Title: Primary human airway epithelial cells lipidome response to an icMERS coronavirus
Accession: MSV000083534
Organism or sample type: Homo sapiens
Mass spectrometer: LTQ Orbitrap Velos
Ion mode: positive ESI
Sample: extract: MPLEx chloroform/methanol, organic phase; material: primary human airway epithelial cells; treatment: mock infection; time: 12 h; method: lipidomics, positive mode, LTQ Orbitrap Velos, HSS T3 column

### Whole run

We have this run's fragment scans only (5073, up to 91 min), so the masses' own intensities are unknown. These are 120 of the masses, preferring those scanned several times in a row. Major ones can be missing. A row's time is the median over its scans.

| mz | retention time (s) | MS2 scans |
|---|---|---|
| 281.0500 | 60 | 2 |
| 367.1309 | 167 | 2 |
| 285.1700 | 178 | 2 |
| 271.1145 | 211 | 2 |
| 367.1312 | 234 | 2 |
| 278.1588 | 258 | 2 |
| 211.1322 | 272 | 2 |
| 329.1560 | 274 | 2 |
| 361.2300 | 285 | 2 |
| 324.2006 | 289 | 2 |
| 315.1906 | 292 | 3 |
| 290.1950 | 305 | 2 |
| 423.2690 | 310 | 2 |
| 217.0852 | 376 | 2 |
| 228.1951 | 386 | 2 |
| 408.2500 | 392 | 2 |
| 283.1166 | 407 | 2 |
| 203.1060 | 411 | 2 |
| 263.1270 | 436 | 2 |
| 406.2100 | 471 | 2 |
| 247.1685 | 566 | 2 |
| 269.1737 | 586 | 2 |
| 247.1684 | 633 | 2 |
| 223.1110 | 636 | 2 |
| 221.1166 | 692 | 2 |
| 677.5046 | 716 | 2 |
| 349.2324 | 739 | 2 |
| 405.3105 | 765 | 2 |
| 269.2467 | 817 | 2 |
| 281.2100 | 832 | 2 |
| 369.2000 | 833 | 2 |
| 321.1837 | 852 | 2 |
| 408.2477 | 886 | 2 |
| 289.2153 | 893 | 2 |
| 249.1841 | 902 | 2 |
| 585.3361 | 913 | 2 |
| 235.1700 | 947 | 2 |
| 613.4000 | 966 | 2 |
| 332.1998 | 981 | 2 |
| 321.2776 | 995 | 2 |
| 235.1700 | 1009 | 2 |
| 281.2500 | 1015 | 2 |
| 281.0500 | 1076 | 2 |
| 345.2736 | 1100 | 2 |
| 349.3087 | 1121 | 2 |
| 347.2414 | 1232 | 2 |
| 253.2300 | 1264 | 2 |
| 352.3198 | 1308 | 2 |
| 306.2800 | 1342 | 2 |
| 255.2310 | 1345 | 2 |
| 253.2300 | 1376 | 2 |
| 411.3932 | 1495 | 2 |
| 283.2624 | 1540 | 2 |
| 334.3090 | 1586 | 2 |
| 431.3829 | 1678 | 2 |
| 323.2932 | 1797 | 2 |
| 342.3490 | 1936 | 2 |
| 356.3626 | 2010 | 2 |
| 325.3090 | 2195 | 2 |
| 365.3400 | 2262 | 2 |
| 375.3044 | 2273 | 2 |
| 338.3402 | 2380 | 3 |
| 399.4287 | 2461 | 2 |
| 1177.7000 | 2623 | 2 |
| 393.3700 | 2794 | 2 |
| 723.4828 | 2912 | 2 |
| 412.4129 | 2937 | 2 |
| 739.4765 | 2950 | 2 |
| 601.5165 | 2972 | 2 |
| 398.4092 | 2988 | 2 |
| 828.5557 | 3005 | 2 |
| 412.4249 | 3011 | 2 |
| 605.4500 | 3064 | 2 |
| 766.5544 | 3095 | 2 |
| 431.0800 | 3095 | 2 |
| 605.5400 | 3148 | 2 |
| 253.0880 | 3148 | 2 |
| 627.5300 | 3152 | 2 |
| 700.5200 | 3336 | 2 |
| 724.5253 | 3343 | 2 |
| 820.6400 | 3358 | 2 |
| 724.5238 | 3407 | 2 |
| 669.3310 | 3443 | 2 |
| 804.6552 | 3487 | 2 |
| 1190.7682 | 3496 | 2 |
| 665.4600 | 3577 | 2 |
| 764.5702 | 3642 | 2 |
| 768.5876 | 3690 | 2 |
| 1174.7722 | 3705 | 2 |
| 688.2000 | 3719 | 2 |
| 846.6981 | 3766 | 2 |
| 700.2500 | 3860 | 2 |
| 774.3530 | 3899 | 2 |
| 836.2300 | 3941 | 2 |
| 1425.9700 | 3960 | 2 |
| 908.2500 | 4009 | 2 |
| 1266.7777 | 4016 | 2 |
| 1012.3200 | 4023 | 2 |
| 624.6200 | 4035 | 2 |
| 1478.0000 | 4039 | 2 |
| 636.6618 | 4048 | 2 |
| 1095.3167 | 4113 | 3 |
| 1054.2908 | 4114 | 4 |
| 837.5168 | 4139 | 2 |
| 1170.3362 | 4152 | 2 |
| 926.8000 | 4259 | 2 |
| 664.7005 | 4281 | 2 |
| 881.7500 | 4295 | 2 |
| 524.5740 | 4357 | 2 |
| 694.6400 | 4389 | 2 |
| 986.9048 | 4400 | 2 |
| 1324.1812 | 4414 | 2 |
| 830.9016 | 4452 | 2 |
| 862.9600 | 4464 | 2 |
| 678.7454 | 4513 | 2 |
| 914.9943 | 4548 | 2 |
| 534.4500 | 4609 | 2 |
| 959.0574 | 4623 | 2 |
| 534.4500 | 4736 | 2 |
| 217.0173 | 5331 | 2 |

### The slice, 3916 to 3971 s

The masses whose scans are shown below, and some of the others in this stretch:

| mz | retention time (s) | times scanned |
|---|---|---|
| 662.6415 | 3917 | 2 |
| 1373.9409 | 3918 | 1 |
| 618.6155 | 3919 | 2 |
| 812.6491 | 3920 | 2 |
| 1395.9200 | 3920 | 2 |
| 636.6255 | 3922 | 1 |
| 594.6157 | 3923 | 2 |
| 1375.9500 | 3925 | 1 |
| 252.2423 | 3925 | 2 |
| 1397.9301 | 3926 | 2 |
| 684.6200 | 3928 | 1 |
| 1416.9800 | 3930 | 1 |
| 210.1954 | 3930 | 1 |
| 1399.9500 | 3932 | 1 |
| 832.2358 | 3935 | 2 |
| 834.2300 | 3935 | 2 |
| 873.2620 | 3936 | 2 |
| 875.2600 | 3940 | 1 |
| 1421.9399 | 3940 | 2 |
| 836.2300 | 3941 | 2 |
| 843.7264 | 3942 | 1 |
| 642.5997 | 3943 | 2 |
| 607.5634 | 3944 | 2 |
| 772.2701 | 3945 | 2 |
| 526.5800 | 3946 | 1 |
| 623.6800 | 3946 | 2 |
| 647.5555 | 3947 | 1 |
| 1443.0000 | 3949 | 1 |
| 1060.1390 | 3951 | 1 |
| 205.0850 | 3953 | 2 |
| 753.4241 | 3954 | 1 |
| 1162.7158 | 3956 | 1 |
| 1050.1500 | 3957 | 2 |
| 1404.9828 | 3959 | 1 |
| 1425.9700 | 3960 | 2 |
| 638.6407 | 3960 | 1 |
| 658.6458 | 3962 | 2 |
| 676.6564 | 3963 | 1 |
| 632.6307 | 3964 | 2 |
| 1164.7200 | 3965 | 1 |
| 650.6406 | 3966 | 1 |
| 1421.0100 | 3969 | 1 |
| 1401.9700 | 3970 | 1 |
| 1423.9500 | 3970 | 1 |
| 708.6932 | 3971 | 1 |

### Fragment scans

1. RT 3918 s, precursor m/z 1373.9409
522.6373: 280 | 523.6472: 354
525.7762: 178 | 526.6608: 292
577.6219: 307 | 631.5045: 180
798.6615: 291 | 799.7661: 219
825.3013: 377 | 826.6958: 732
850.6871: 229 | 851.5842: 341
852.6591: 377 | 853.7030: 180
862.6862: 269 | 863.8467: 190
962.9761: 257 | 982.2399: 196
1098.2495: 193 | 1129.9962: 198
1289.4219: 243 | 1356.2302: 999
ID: Ion formula probably C75H139O17P2+. This ion alone may not settle the call. Much of the strong signal is not assigned to this ion.

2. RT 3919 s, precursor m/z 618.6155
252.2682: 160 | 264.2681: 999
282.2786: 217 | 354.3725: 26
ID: Level 3: Cer 18:1;O2/23:0 | C41H81NO3 | [M+H-H2O]+.
Peak assignments: 252.2682 = C17H34N+; 264.2681 = C18H34N+; 282.2786 = C18H36NO+

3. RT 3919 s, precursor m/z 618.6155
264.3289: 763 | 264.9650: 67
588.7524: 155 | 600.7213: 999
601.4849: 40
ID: Ion formula C41H80NO2+; adduct and structure open. This scan alone may not settle the call. Much of the strong signal is not assigned to this ion.

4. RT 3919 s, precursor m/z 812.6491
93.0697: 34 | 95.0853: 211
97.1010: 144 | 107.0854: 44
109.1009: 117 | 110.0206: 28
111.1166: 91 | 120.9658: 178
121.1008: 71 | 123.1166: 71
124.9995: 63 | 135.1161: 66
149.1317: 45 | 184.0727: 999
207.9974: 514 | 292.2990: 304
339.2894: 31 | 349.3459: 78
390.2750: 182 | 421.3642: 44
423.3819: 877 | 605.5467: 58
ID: Ion formula C47H91NO7P+; adduct and structure open. Confidence 0.97.
Peak assignments: 95.0853 = C7H11+; 97.1010 = C7H13+; 107.0854 = C8H11+; 109.1009 = C8H13+; 111.1166 = C8H15+; 121.1008 = C9H13+; 123.1166 = C9H15+; 124.9995 = C2H6O4P+; 135.1161 = C10H15+; 149.1317 = C11H17+; 184.0727 = C5H15NO4P+; 292.2990 = C20H38N+; 349.3459 = C24H45O+; 390.2750 = C20H41NO4P+; 423.3819 = C27H51O3+; 605.5467 = C39H73O4+

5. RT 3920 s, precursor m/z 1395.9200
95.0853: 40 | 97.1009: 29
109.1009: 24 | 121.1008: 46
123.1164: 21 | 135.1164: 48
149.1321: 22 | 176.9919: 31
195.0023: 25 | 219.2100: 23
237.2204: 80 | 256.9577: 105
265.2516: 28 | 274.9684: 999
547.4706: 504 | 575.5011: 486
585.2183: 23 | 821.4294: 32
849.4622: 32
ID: Likely formula C75H138O17P2 ([M+Na]+, ion C75H138NaO17P2+). Confidence 0.82.
Peak assignments: 95.0853 = C7H11+; 121.1008 = C9H13+; 135.1164 = C10H15+; 237.2204 = C16H29O+; 256.9577 = C3H8NaO8P2+; 274.9684 = C3H10NaO9P2+

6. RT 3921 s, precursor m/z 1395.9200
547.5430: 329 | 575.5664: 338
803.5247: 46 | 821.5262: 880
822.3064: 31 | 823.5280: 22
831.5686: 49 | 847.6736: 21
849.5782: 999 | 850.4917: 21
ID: Ion formula probably C75H138NaO17P2+. This scan alone may not settle the call. Much of the strong signal is not assigned to this ion.

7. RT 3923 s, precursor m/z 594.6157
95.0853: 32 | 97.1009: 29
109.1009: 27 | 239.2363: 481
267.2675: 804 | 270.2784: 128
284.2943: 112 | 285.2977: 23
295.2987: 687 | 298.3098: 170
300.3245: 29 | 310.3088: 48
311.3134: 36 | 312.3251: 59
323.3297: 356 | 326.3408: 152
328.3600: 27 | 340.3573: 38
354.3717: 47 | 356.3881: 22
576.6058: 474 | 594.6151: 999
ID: C39H80NO2+ fits the precursor's mass; [M+H]+ of C39H79NO2. Structure not assigned.
Peak assignments: 239.2363 = C16H31O+; 267.2675 = C18H35O+; 270.2784 = C17H36NO+; 284.2943 = C18H38NO+; 295.2987 = C20H39O+; 298.3098 = C19H40NO+; 310.3088 = C20H40NO+; 312.3251 = C20H42NO+; 323.3297 = C22H43O+; 326.3408 = C21H44NO+; 340.3573 = C22H46NO+; 354.3717 = C23H48NO+; 576.6058 = C39H78NO+ (H2O lost); 594.6151 = precursor

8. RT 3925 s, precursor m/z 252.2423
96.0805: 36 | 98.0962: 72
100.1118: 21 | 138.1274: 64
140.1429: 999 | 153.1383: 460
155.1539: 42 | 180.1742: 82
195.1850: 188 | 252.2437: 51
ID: Likely formula C15H29N3 ([M+H]+, ion C15H30N3+). Confidence 0.98.
Peak assignments: 98.0962 = C6H12N+ (C9H18N2 lost); 138.1274 = C9H16N+ (C6H14N2 lost); 140.1429 = C9H18N+ (C6H12N2 lost); 153.1383 = C9H17N2+ (C6H13N lost); 155.1539 = C9H19N2+ (C6H11N lost); 180.1742 = C12H22N+ (C3H8N2 lost); 195.1850 = C12H23N2+ (C3H7N lost); 252.2437 = precursor

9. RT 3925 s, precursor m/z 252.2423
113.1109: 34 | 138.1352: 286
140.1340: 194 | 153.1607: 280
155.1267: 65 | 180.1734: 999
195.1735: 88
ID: Likely formula C15H29N3 ([M+H]+, ion C15H30N3+). This scan alone may not settle the call. Confidence 0.91.
Peak assignments: 180.1734 = C12H22N+ (C3H8N2 lost)

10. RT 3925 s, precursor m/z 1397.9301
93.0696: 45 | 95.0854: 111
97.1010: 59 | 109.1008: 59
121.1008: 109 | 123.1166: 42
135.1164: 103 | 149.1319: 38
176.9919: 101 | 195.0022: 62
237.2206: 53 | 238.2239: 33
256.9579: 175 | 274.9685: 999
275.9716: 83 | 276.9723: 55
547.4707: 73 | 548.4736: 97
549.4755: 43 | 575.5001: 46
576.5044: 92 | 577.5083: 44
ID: Tentatively the lipid CL 66:4 (C75H138O17P2, [M+Na]+). The selected precursor is its M+2 isotope peak. Confidence 0.54.

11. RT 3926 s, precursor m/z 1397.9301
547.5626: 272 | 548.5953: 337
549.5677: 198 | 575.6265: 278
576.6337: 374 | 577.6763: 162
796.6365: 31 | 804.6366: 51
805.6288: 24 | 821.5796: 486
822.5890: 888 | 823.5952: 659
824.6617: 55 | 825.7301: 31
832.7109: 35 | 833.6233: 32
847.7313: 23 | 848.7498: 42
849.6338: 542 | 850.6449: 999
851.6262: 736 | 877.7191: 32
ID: Ion formula probably C75H138NaO17P2+. The selected precursor is its M+2 isotope peak.

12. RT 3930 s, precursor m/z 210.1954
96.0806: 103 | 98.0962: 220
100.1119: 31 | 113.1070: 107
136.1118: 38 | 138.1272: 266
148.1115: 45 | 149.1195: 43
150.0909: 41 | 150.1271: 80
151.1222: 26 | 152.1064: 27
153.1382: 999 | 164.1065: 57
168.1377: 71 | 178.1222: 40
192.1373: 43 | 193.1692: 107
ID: Likely formula C12H23N3 ([M+H]+, ion C12H24N3+). Confidence 0.85.
Peak assignments: 96.0806 = C6H10N+ (C6H14N2 lost); 98.0962 = C6H12N+ (C6H12N2 lost); 113.1070 = C6H13N2+ (C6H11N lost); 138.1272 = C9H16N+ (C3H8N2 lost); 150.1271 = C10H16N+ (C2H8N2 lost); 153.1382 = C9H17N2+ (C3H7N lost); 193.1692 = C12H21N2+ (NH3 lost)

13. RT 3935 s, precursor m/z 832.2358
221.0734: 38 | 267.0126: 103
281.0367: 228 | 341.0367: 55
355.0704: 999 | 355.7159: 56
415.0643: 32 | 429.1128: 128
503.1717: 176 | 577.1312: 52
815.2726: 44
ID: Reads as siloxane background ion. This scan alone may not settle the call. Confidence 0.93.

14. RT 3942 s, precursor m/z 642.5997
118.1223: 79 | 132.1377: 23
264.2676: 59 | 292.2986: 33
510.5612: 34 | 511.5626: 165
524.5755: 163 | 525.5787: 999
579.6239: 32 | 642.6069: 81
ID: Ion formula probably C39H80NO5+. This scan alone may not settle the call.

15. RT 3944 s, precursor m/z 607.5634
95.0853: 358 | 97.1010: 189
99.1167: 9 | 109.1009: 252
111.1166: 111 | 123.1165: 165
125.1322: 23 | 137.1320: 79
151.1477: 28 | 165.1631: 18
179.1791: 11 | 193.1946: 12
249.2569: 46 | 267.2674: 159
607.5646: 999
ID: Ion formula C39H75O4+; adduct and structure open. Confidence 1.00.
Peak assignments: 95.0853 = C7H11+; 97.1010 = C7H13+; 109.1009 = C8H13+; 111.1166 = C8H15+; 123.1165 = C9H15+; 125.1322 = C9H17+; 137.1320 = C10H17+; 151.1477 = C11H19+; 165.1631 = C12H21+; 249.2569 = C18H33+; 267.2674 = C18H35O+; 607.5646 = precursor

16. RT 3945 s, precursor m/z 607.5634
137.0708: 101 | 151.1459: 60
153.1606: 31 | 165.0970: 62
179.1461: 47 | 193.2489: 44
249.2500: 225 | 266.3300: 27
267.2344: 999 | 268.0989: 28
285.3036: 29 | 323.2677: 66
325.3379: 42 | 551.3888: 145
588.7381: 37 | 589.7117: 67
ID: Ion formula C39H75O4+; adduct and structure open. This scan alone may not settle the call.

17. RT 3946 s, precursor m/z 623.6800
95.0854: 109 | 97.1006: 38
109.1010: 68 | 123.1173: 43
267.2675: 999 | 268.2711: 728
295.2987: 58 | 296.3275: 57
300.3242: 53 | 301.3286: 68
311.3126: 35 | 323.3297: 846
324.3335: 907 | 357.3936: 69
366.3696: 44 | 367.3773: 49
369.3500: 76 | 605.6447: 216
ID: Small ions: 109.1010 C8H13+, 95.0854 C7H11+.

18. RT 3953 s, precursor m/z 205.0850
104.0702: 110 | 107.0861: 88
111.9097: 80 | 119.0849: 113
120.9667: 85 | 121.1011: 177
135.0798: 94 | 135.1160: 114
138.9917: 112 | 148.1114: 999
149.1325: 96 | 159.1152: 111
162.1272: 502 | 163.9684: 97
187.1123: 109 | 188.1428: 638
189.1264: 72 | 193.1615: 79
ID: Ion formula probably C12H13O3+. This spectrum alone may not be enough to confirm it.

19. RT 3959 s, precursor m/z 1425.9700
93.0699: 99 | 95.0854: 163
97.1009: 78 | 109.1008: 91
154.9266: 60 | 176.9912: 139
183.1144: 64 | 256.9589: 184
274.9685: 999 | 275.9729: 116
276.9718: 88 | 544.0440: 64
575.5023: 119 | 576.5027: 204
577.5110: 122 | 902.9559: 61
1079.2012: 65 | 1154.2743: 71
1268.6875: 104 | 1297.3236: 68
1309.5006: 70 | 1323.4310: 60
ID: Tentatively the lipid CL 68:3 (C77H144O17P2, [M+Na]+). This scan alone may not settle the call. Confidence 0.53.
Peak assignments: 93.0699 = C7H9+; 95.0854 = C7H11+; 97.1009 = C7H13+; 109.1008 = C8H13+; 176.9912 = C3H7NaO5P+; 256.9589 = C3H8NaO8P2+; 274.9685 = C3H10NaO9P2+

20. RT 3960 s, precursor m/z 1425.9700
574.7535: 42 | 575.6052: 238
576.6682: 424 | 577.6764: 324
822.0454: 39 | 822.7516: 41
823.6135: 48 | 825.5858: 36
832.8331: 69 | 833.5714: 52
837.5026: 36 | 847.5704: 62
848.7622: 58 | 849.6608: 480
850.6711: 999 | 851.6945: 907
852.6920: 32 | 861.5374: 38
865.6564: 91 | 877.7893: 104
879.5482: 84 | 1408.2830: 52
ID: Ion formula probably C77H144NaO17P2+. This scan alone may not settle the call. Much of the strong signal is not assigned to this ion.

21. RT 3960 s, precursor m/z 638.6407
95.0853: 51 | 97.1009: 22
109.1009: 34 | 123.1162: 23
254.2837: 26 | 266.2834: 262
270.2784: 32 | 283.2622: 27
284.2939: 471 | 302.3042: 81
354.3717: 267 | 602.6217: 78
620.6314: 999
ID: Probably Cer 41:0;O2, C41H83NO3, as [M+H]+. Confidence 0.82.
Peak assignments: 95.0853 = C7H11+; 266.2834 = C18H36N+; 284.2939 = C18H38NO+; 302.3042 = C18H40NO2+; 354.3717 = C23H48NO+; 602.6217 = C41H80NO+ (2 H2O lost); 620.6314 = C41H82NO2+ (H2O lost)

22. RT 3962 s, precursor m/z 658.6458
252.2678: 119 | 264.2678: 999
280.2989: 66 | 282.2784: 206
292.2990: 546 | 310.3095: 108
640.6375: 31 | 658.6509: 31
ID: Ion formula C44H84NO2+; adduct and structure open. Confidence 1.00.
Peak assignments: 252.2678 = C17H34N+; 264.2678 = C18H34N+; 280.2989 = C19H38N+; 282.2784 = C18H36NO+; 292.2990 = C20H38N+; 310.3095 = C20H40NO+; 658.6509 = precursor

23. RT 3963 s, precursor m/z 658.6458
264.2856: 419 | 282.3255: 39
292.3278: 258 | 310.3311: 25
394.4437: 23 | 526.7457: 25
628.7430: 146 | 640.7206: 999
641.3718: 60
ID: Ion formula C44H84NO2+; adduct and structure open. This scan alone may not settle the call. Much of the strong signal is not assigned to this ion.

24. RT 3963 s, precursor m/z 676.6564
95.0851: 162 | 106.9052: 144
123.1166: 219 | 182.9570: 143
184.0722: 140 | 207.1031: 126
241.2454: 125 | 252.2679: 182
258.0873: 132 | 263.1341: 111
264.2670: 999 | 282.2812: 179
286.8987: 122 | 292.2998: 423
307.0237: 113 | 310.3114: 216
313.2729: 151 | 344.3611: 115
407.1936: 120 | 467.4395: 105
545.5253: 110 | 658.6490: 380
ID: Lipid Cer 44:2;O2 (C44H85NO3, [M+H]+); chains and positions are not fixed. Confidence 1.00.
Peak assignments: 95.0851 = C7H11+; 123.1166 = C9H15+; 252.2679 = C17H34N+; 264.2670 = C18H34N+; 292.2998 = C20H38N+; 313.2729 = C19H37O3+; 545.5253 = C37H69O2+ (C7H17NO lost); 658.6490 = C44H84NO2+ (H2O lost)

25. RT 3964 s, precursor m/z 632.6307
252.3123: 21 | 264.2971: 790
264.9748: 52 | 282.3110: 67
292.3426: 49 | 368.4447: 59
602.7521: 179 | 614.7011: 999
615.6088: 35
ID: Ion formula C42H82NO2+; adduct and structure open. This scan alone may not settle the call. Much of the strong signal is not assigned to this ion.

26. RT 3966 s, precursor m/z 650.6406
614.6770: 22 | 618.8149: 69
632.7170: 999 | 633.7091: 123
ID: Ion formula C42H84NO3+; adduct and structure open. This scan alone may not settle the call.

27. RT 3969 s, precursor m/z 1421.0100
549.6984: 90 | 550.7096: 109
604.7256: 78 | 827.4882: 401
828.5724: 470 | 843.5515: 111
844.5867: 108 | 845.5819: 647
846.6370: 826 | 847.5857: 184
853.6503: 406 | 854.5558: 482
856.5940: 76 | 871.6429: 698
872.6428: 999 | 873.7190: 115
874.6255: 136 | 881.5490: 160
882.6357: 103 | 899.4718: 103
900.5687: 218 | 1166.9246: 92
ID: Ion formula probably C77H148NO17P2+. This ion alone may not settle the call. Much of the strong signal is not assigned to this ion.

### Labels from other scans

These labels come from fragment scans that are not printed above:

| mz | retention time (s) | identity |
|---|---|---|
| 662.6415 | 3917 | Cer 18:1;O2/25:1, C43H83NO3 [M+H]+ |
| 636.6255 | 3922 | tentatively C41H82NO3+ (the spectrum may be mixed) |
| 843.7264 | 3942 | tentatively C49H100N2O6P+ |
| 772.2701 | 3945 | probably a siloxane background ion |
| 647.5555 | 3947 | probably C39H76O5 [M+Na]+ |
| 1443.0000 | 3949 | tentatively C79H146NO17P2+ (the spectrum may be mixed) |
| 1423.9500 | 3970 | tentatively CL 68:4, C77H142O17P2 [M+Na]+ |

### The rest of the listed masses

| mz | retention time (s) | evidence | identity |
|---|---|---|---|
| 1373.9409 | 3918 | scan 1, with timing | probably [M+H]+ of the molecule that gives 1395.9200 (C75H138O17P2) |
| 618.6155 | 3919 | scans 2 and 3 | Cer 18:1;O2/23:0, C41H81NO3 [M+H-H2O]+ |
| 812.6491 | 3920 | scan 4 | C47H91NO7P+ |
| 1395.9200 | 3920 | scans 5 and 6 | probably C75H138O17P2 [M+Na]+ |
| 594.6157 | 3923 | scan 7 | probably C39H79NO2 [M+H]+ |
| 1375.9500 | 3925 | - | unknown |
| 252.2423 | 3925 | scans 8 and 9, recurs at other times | probably C15H29N3 [M+H]+ (perhaps background, or a peak's tail) |
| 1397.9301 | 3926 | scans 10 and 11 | perhaps an isotope peak of C75H138NaO17P2+ |
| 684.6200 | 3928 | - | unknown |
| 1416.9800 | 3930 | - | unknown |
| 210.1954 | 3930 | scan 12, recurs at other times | probably C12H23N3 [M+H]+ (perhaps background, or a peak's tail) |
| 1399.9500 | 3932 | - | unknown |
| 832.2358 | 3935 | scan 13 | probably a siloxane background ion |
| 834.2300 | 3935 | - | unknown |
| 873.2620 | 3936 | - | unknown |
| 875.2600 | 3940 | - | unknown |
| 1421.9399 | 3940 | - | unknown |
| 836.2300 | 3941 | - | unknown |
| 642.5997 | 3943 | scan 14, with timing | probably [M+NH4]+ of the molecule that gives 647.5555 (C39H76O5) |
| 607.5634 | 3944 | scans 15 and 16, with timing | probably [M+H-H2O]+ of the molecule that gives 647.5555 (C39H76O5) |
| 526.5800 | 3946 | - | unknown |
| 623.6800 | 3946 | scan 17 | unknown |
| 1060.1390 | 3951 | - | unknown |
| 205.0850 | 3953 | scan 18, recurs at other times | tentatively C12H13O3+ (perhaps background, or a peak's tail) |
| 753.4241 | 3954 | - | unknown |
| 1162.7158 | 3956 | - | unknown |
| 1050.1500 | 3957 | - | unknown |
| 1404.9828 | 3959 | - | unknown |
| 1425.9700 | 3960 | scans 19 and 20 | tentatively CL 68:3, C77H144O17P2 [M+Na]+ |
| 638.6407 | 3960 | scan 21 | likely Cer 41:0;O2, C41H83NO3 [M+H]+ |
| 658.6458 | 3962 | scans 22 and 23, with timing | probably [M+H-H2O]+ of the molecule that gives 676.6564 (Cer 44:2;O2) |
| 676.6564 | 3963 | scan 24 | Cer 44:2;O2, C44H85NO3 [M+H]+ |
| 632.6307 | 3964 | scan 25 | probably C42H82NO2+ (the spectrum may be mixed) |
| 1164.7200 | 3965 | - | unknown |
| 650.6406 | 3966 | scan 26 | probably C42H84NO3+ |
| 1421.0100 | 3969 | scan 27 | tentatively C77H148NO17P2+ (the spectrum may be mixed) |
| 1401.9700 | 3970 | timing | probably [M+H]+ of the molecule that gives 1423.9500 (tentatively CL 68:4) |
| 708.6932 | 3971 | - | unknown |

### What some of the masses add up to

- At 3920 s, 2 masses probably come from one molecule, C75H138O17P2: 1395.9200 [M+Na]+ and 1373.9409 [M+H]+.
- At 3947 s, 3 masses probably come from one molecule, C39H76O5: 647.5555 [M+Na]+, 642.5997 [M+NH4]+ and 607.5634 [M+H-H2O]+.
- At 3963 s, 2 masses probably come from one molecule, Cer 44:2;O2 (C44H85NO3): 676.6564 [M+H]+ and 658.6458 [M+H-H2O]+.
- At 3970 s, 2 masses probably come from one molecule, tentatively CL 68:4 (C77H142O17P2): 1423.9500 [M+Na]+ and 1401.9700 [M+H]+.